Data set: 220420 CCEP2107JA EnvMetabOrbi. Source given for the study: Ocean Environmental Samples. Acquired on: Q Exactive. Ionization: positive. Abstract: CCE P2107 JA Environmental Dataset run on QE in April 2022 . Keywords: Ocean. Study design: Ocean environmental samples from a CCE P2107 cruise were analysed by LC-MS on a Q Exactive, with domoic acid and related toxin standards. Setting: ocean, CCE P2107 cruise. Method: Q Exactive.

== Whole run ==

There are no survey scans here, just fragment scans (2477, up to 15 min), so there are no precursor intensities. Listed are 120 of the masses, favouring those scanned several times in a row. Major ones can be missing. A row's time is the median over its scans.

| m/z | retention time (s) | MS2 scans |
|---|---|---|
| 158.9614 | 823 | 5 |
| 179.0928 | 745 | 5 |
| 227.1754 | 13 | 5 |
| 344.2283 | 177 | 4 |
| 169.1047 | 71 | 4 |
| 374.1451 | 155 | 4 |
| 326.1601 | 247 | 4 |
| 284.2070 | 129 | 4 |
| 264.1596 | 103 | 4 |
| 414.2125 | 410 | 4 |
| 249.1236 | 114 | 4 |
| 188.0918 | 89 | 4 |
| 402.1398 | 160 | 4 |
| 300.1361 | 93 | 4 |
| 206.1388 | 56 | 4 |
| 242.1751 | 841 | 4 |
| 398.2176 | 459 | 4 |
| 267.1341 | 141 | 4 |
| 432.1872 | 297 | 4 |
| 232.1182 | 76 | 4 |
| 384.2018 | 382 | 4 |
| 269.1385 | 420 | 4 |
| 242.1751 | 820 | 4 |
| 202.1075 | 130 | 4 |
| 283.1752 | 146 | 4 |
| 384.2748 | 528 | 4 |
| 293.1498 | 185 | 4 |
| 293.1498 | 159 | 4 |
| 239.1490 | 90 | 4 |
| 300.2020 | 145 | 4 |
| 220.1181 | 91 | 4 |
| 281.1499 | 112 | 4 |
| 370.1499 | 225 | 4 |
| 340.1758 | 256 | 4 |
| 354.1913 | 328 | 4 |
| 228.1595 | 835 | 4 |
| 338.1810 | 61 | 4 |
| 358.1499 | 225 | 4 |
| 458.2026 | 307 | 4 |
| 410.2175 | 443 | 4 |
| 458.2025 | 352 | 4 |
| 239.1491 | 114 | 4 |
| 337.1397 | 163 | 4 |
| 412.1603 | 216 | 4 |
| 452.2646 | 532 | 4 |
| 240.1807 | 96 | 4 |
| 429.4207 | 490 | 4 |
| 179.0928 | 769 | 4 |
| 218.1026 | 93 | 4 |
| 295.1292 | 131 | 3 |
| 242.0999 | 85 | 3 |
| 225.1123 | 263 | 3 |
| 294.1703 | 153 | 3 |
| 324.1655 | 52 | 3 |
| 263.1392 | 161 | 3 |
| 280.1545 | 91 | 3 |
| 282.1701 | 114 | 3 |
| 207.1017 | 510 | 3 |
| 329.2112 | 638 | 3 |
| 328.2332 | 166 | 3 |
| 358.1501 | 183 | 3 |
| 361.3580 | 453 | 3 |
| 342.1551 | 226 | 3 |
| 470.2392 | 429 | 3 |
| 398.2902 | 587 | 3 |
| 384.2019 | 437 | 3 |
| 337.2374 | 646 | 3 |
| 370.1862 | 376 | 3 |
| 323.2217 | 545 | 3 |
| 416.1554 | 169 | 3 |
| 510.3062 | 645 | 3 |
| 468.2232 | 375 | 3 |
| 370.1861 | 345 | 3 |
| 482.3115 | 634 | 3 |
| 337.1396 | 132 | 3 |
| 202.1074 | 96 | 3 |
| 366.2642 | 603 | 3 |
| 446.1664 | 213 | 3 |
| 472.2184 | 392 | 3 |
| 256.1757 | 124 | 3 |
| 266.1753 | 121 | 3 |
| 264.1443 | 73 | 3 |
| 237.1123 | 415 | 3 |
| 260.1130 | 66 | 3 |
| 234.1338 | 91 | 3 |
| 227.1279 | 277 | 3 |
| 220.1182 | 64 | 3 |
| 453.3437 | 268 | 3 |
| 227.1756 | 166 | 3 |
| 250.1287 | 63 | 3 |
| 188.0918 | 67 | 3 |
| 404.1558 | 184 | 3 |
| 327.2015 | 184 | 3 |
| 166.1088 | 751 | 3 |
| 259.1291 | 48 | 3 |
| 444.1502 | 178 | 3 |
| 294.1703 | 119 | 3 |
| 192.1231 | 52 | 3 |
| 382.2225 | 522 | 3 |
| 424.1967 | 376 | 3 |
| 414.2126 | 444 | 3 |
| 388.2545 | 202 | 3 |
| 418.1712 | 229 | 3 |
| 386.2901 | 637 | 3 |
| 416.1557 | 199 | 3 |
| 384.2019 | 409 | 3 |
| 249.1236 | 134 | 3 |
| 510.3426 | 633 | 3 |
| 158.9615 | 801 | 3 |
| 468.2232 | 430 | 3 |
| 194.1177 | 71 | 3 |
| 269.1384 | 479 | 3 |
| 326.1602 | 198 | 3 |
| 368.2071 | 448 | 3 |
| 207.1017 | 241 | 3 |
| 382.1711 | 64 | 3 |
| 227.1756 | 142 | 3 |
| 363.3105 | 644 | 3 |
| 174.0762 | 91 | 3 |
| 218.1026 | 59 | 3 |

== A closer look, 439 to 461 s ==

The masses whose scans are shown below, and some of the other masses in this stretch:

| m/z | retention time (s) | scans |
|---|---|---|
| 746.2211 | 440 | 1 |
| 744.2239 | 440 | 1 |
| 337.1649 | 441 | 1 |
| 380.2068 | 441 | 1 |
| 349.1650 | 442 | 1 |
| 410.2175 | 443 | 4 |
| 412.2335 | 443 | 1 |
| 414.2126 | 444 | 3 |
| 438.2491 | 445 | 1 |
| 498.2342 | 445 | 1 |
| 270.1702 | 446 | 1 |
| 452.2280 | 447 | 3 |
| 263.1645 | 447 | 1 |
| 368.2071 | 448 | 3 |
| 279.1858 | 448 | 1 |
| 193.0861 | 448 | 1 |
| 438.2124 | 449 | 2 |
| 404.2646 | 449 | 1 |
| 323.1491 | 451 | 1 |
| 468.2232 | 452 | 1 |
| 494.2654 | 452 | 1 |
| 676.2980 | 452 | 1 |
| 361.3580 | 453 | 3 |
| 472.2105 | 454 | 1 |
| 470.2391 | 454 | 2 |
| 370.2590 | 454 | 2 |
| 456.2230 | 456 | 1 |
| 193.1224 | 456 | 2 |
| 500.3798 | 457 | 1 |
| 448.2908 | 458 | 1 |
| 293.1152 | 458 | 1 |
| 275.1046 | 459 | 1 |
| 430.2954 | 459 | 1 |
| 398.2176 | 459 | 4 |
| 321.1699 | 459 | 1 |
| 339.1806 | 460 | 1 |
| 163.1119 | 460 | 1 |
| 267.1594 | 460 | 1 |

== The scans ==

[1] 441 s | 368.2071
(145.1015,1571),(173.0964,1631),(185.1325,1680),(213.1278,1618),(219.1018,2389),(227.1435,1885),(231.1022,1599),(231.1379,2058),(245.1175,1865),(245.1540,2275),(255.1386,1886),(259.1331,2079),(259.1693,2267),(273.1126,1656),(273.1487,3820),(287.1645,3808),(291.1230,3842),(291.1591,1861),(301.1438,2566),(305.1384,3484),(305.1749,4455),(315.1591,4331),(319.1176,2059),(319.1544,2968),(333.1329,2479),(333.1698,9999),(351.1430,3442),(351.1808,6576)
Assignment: Likely formula C19H26O6 ([M+NH4]+, ion C19H30NO6+).
Assigned peaks: 145.1015 C11H13+; 173.0964 C12H13O+; 185.1325 C14H17+; 219.1018 C13H15O3+; 227.1435 C16H19O+; 231.1379 C15H19O2+; 245.1540 C16H21O2+; 255.1386 C17H19O2+; 259.1331 C16H19O3+; 259.1693 C17H23O2+; 273.1126 C16H17O4+; 273.1487 C17H21O3+; 287.1645 C18H23O3+; 291.1230 C16H19O5+; 291.1591 C17H23O4+; 301.1438 C18H21O4+; 305.1384 C17H21O5+; 305.1749 C18H25O4+; 315.1591 C19H23O4+; 319.1544 C18H23O5+; 333.1698 C19H25O5+; 351.1808 C19H27O6+

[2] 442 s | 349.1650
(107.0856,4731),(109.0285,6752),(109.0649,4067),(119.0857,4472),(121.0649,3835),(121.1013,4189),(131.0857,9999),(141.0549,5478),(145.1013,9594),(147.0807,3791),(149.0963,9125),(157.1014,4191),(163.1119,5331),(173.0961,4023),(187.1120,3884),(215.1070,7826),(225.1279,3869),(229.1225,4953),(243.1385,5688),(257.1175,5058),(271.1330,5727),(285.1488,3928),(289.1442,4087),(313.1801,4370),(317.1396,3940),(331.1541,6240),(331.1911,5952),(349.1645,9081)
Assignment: The ion is C19H25O6+.
Assigned peaks: 107.0856 C8H11+; 109.0285 C6H5O2+; 109.0649 C7H9O+; 119.0857 C9H11+; 121.0649 C8H9O+; 121.1013 C9H13+; 141.0549 C7H9O3+; 145.1013 C11H13+; 147.0807 C10H11O+; 149.0963 C10H13O+; 157.1014 C12H13+; 163.1119 C11H15O+; 173.0961 C12H13O+; 187.1120 C13H15O+; 215.1070 C14H15O2+; 225.1279 C16H17O+; 229.1225 C15H17O2+; 243.1385 C16H19O2+; 257.1175 C16H17O3+; 271.1330 C17H19O3+; 285.1488 C18H21O3+; 289.1442 C17H21O4+; 317.1396 C18H21O5+; 331.1541 C19H23O5+; 349.1645 C19H25O6+ (precursor)

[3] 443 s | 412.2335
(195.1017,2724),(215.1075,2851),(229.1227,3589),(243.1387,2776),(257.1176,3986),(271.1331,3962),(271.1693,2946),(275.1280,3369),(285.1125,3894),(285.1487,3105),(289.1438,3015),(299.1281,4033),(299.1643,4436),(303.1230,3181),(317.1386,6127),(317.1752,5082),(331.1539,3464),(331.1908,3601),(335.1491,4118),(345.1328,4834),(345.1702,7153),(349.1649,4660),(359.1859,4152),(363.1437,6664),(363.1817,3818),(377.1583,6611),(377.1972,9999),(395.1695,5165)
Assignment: Likely formula C21H30O7 ([M+NH4]+, ion C21H34NO7+).
Assigned peaks: 195.1017 C11H15O3+; 215.1075 C14H15O2+; 271.1693 C18H23O2+; 285.1487 C18H21O3+; 299.1281 C18H19O4+; 299.1643 C19H23O3+; 317.1386 C18H21O5+; 317.1752 C19H25O4+; 331.1539 C19H23O5+; 331.1908 C20H27O4+; 335.1491 C18H23O6+; 345.1702 C20H25O5+; 349.1649 C19H25O6+; 359.1859 C21H27O5+; 377.1972 C21H29O6+

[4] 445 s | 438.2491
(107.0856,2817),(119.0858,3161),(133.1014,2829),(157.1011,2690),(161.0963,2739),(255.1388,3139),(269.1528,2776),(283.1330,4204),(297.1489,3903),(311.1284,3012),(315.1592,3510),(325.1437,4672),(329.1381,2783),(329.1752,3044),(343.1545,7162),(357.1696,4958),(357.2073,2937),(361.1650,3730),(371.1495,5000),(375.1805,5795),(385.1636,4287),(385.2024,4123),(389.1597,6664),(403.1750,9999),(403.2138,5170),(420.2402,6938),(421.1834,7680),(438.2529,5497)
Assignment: By mass alone: 157.1011 C12H13+, 119.0858 C9H11+, 107.0856 C8H11+. Formula: undetermined. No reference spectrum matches.

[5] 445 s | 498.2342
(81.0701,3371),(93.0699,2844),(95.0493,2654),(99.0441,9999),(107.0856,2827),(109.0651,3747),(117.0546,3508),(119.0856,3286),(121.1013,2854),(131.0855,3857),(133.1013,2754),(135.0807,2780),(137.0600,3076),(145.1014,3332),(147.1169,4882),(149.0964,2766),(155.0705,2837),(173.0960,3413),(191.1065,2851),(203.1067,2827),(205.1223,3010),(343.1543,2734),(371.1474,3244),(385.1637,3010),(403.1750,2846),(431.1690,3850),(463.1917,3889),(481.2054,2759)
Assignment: Likely formula C24H32O10 ([M+NH4]+, ion C24H36NO10+).
Assigned peaks: 81.0701 C6H9+; 93.0699 C7H9+; 95.0493 C6H7O+; 99.0441 C5H7O2+; 107.0856 C8H11+; 109.0651 C7H9O+; 117.0546 C5H9O3+; 119.0856 C9H11+; 121.1013 C9H13+; 135.0807 C9H11O+; 137.0600 C8H9O2+; 145.1014 C11H13+; 147.1169 C11H15+; 149.0964 C10H13O+; 155.0705 C8H11O3+; 173.0960 C12H13O+; 191.1065 C12H15O2+; 203.1067 C13H15O2+; 205.1223 C13H17O2+; 403.1750 C22H27O7+

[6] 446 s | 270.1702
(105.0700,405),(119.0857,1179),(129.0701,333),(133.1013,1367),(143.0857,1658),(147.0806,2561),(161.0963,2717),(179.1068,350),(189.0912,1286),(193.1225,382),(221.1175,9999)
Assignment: The ion is C14H24NO4+.
Assigned peaks: 105.0700 C8H9+; 119.0857 C9H11+; 143.0857 C11H11+; 147.0806 C10H11O+; 161.0963 C11H13O+; 189.0912 C12H13O2+; 221.1175 C13H17O3+

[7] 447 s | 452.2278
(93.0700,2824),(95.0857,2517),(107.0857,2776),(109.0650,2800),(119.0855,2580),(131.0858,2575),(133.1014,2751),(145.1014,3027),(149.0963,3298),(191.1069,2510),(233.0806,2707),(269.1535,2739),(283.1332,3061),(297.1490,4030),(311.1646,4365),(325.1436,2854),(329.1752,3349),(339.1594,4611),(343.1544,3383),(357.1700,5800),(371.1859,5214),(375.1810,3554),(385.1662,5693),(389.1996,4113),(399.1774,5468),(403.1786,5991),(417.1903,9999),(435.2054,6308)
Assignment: Likely formula C23H30O8 ([M+NH4]+, ion C23H34NO8+).
Assigned peaks: 93.0700 C7H9+; 95.0857 C7H11+; 107.0857 C8H11+; 109.0650 C7H9O+; 119.0855 C9H11+; 145.1014 C11H13+; 149.0963 C10H13O+; 191.1069 C12H15O2+; 233.0806 C13H13O4+; 269.1535 C18H21O2+; 311.1646 C20H23O3+; 325.1436 C20H21O4+; 329.1752 C20H25O4+; 339.1594 C21H23O4+; 343.1544 C20H23O5+; 357.1700 C21H25O5+; 371.1859 C22H27O5+; 375.1810 C21H27O6+; 417.1903 C23H29O7+

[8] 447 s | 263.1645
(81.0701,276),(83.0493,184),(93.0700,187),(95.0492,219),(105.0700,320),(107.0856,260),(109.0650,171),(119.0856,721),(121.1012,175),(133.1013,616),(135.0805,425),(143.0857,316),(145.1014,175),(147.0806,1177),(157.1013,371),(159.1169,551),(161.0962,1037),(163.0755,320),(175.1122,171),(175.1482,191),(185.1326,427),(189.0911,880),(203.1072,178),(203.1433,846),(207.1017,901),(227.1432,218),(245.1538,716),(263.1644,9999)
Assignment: The ion is C16H23O3+.
Assigned peaks: 81.0701 C6H9+; 83.0493 C5H7O+; 93.0700 C7H9+; 95.0492 C6H7O+; 105.0700 C8H9+; 107.0856 C8H11+; 109.0650 C7H9O+; 119.0856 C9H11+; 121.1012 C9H13+; 135.0805 C9H11O+; 143.0857 C11H11+; 145.1014 C11H13+; 147.0806 C10H11O+; 157.1013 C12H13+; 159.1169 C12H15+; 161.0962 C11H13O+; 163.0755 C10H11O2+; 175.1122 C12H15O+; 175.1482 C13H19+; 185.1326 C14H17+; 189.0911 C12H13O2+; 203.1072 C13H15O2+; 203.1433 C14H19O+; 207.1017 C12H15O3+; 227.1432 C16H19O+; 245.1538 C16H21O2+; 263.1644 C16H23O3+ (precursor)

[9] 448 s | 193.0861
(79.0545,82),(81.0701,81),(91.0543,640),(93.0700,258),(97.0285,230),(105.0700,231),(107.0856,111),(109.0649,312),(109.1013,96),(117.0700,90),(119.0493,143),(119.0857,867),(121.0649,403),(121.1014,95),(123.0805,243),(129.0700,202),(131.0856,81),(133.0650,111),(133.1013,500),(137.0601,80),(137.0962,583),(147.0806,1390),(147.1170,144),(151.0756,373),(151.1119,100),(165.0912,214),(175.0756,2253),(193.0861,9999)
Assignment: The ion is C11H13O3+. A better scan would help confirm this.
Assigned peaks: 91.0543 C7H7+; 93.0700 C7H9+; 97.0285 C5H5O2+; 105.0700 C8H9+; 107.0856 C8H11+; 109.0649 C7H9O+; 109.1013 C8H13+; 119.0493 C8H7O+; 119.0857 C9H11+; 121.0649 C8H9O+; 121.1014 C9H13+; 123.0805 C8H11O+; 129.0700 C10H9+; 133.0650 C9H9O+; 137.0962 C9H13O+; 147.0806 C10H11O+; 151.0756 C9H11O2+; 165.0912 C10H13O2+; 175.0756 C11H11O2+; 193.0861 C11H13O3+ (precursor)

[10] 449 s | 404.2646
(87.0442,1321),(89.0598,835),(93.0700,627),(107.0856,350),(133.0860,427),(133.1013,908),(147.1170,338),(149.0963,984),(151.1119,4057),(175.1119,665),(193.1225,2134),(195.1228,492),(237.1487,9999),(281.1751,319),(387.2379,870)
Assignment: Likely formula C20H34O7 ([M+NH4]+, ion C20H38NO7+). Much of the strong signal is not assigned to this ion.

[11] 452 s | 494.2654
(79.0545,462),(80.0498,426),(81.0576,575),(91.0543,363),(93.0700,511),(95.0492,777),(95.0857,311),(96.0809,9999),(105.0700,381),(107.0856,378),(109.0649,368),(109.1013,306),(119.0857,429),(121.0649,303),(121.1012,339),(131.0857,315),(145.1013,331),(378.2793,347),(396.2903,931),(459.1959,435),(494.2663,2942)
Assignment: Tentative formulas, best first: C28H36N3O5+ 0.52. Top candidate: [M+H]+ of C28H35N3O5. Assuming C28H36N3O5+: fragments: 119.0857 C9H11+, 96.0809 C6H10N+, 95.0492 C6H7O+, 93.0700 C7H9+, 80.0498 C5H6N+, 79.0545 C6H7+. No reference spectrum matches.

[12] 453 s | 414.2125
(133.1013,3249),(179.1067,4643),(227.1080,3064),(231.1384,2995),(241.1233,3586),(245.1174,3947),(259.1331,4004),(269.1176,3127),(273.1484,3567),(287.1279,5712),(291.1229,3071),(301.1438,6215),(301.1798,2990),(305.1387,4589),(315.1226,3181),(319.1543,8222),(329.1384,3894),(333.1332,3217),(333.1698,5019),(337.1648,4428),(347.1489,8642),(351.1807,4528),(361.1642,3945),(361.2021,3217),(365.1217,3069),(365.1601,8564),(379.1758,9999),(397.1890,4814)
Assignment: Likely formula C20H28O8 ([M+NH4]+, ion C20H32NO8+).
Assigned peaks: 179.1067 C11H15O2+; 231.1384 C15H19O2+; 269.1176 C17H17O3+; 273.1484 C17H21O3+; 287.1279 C17H19O4+; 301.1438 C18H21O4+; 301.1798 C19H25O3+; 305.1387 C17H21O5+; 315.1226 C18H19O5+; 319.1543 C18H23O5+; 329.1384 C19H21O5+; 333.1332 C18H21O6+; 333.1698 C19H25O5+; 337.1648 C18H25O6+; 347.1489 C19H23O6+; 351.1807 C19H27O6+; 361.1642 C20H25O6+; 365.1601 C19H25O7+; 379.1758 C20H27O7+

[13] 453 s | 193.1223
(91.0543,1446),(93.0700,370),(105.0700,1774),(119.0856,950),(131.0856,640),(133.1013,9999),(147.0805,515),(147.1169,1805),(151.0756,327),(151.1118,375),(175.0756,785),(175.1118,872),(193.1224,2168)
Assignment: The ion is C12H17O2+. Possibly formed in the source.
Assigned peaks: 91.0543 C7H7+; 105.0700 C8H9+; 119.0856 C9H11+; 147.0805 C10H11O+; 147.1169 C11H15+; 175.1118 C12H15O+; 193.1224 C12H17O2+ (precursor)

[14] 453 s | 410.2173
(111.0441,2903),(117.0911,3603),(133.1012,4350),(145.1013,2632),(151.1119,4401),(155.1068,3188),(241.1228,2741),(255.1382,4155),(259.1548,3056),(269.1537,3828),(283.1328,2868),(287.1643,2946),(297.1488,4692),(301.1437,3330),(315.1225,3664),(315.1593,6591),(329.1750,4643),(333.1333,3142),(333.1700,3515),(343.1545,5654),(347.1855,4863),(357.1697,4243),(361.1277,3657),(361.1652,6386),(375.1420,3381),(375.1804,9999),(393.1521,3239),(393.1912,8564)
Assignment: Likely formula C21H28O7 ([M+NH4]+, ion C21H32NO7+).
Assigned peaks: 111.0441 C6H7O2+; 117.0911 C6H13O2+; 145.1013 C11H13+; 151.1119 C10H15O+; 155.1068 C9H15O2+; 259.1548 C13H23O5+; 269.1537 C18H21O2+; 283.1328 C18H19O3+; 287.1643 C18H23O3+; 297.1488 C19H21O3+; 301.1437 C18H21O4+; 315.1225 C18H19O5+; 315.1593 C19H23O4+; 329.1750 C20H25O4+; 333.1333 C18H21O6+; 333.1700 C19H25O5+; 343.1545 C20H23O5+; 347.1855 C20H27O5+; 357.1697 C21H25O5+; 361.1652 C20H25O6+; 375.1804 C21H27O6+; 393.1912 C21H29O7+

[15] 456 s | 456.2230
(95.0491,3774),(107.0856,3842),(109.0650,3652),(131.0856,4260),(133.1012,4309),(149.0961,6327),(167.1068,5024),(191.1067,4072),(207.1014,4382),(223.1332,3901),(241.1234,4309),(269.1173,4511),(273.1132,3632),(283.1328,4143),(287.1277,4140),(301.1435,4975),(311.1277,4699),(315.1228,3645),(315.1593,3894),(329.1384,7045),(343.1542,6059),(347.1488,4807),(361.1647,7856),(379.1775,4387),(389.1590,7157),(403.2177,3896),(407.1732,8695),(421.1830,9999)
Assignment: Likely formula C22H30O9 ([M+NH4]+, ion C22H34NO9+).
Assigned peaks: 95.0491 C6H7O+; 107.0856 C8H11+; 109.0650 C7H9O+; 149.0961 C10H13O+; 167.1068 C10H15O2+; 191.1067 C12H15O2+; 207.1014 C12H15O3+; 223.1332 C13H19O3+; 241.1234 C16H17O2+; 311.1277 C19H19O4+; 315.1593 C19H23O4+; 329.1384 C19H21O5+; 343.1542 C20H23O5+; 347.1488 C19H23O6+; 361.1647 C20H25O6+; 389.1590 C21H25O7+

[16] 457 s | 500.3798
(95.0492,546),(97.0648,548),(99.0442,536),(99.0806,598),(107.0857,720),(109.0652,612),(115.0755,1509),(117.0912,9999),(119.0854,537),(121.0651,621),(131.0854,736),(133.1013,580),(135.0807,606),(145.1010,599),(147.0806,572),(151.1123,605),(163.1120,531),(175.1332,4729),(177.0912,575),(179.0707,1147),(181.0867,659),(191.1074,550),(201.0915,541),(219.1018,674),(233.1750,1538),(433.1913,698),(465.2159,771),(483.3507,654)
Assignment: Likely PPG (8), CC(O)COC(C)COC(C)COC(C)COC(C)COC(C)COC(C)COC(C)CO or a close isomer (C24H50O9, [M+NH4]+). Class: Organooxygen compounds.
Assigned peaks: 95.0492 C6H7O+; 97.0648 C6H9O+; 99.0442 C5H7O2+; 99.0806 C6H11O+; 107.0857 C8H11+; 109.0652 C7H9O+; 115.0755 C6H11O2+; 117.0912 C6H13O2+; 119.0854 C9H11+; 121.0651 C8H9O+; 135.0807 C9H11O+; 145.1010 C11H13+; 147.0806 C10H11O+; 151.1123 C10H15O+; 163.1120 C11H15O+; 175.1332 C9H19O3+; 177.0912 C11H13O2+; 179.0707 C10H11O3+; 181.0867 C10H13O3+; 191.1074 C12H15O2+; 201.0915 C13H13O2+; 219.1018 C13H15O3+; 233.1750 C12H25O4+
Ranked candidates for C24H50O9 [M+NH4]+: PPG (8), CC(O)COC(C)COC(C)COC(C)COC(C)COC(C)COC(C)COC(C)CO (0.21); none of these (0.79)

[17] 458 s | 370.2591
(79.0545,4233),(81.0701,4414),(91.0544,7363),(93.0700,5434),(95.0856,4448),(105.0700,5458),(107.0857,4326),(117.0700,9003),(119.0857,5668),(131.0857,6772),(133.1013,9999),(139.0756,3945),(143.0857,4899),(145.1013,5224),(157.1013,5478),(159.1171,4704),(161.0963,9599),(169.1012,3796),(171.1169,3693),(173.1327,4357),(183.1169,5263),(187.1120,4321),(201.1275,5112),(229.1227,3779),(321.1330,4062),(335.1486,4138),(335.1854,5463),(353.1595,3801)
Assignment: Likely formula C20H32O5 ([M+NH4]+, ion C20H36NO5+).
Assigned peaks: 79.0545 C6H7+; 81.0701 C6H9+; 91.0544 C7H7+; 93.0700 C7H9+; 95.0856 C7H11+; 105.0700 C8H9+; 107.0857 C8H11+; 117.0700 C9H9+; 119.0857 C9H11+; 139.0756 C8H11O2+; 143.0857 C11H11+; 145.1013 C11H13+; 157.1013 C12H13+; 159.1171 C12H15+; 161.0963 C11H13O+; 169.1012 C13H13+; 171.1169 C13H15+; 173.1327 C13H17+; 183.1169 C14H15+; 187.1120 C13H15O+; 201.1275 C14H17O+

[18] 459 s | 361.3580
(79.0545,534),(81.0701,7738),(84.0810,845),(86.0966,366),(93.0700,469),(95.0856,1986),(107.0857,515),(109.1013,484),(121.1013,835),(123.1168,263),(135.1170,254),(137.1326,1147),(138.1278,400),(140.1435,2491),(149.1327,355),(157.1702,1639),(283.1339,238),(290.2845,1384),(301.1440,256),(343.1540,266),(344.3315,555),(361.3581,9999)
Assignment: Likely formula C24H44N2 ([M+H]+, ion C24H45N2+).
Assigned peaks: 79.0545 C6H7+; 81.0701 C6H9+; 84.0810 C5H10N+; 86.0966 C5H12N+; 93.0700 C7H9+; 95.0856 C7H11+; 107.0857 C8H11+; 109.1013 C8H13+; 121.1013 C9H13+; 137.1326 C10H17+; 138.1278 C9H16N+; 140.1435 C9H18N+; 149.1327 C11H17+; 157.1702 C9H21N2+; 290.2845 C20H36N+; 344.3315 C24H42N+; 361.3581 C24H45N2+ (precursor)
Ranked candidates for C24H44N2 [M+H]+: CC(C)=CCCC(C)=CCCC(C)=CCN(CC=C(C)C)CCCCN (in silico) (0.21); none of these (0.79)

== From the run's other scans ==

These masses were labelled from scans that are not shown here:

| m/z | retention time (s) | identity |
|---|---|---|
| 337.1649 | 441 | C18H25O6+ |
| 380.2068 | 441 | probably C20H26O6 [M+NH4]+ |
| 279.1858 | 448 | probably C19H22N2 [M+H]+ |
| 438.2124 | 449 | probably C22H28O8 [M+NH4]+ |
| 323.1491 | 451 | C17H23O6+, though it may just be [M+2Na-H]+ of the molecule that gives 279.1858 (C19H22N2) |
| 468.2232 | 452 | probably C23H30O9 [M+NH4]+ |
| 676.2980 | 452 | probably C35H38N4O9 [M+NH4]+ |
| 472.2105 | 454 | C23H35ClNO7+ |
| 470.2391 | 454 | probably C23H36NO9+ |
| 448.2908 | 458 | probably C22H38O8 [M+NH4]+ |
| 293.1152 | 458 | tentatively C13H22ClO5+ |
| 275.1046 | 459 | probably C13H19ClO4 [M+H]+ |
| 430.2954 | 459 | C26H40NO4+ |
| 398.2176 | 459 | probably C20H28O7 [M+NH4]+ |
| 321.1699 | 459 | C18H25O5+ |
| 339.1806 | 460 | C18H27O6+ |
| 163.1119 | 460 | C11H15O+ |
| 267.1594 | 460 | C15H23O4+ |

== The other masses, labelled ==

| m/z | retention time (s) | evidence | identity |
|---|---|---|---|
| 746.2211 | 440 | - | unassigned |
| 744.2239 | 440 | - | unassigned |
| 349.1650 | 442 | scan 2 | C19H25O6+ |
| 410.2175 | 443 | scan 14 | probably C21H28O7 [M+NH4]+ |
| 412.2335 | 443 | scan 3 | probably C21H30O7 [M+NH4]+ |
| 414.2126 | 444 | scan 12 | probably C20H28O8 [M+NH4]+ |
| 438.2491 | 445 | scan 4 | unassigned |
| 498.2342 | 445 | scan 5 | probably C24H32O10 [M+NH4]+ |
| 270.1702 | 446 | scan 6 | C14H24NO4+ |
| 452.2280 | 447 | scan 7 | probably C23H30O8 [M+NH4]+ |
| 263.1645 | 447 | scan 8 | C16H23O3+ |
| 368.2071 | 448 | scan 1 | probably C19H26O6 [M+NH4]+ |
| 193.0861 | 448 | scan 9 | probably C11H13O3+ |
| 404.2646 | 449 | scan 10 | probably C20H34O7 [M+NH4]+ (the spectrum may be mixed) |
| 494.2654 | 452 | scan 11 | unassigned |
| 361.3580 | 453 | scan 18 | probably C24H44N2 [M+H]+ |
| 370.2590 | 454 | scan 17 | probably C20H32O5 [M+NH4]+ |
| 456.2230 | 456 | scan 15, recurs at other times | probably C22H30O9 [M+NH4]+ (perhaps background, or a peak's tail) |
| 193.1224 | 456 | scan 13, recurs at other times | C12H17O2+ (perhaps background, or a peak's tail) |
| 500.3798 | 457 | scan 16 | likely PPG (8) or an isomer, C24H50O9 [M+NH4]+, usually a lab contaminant |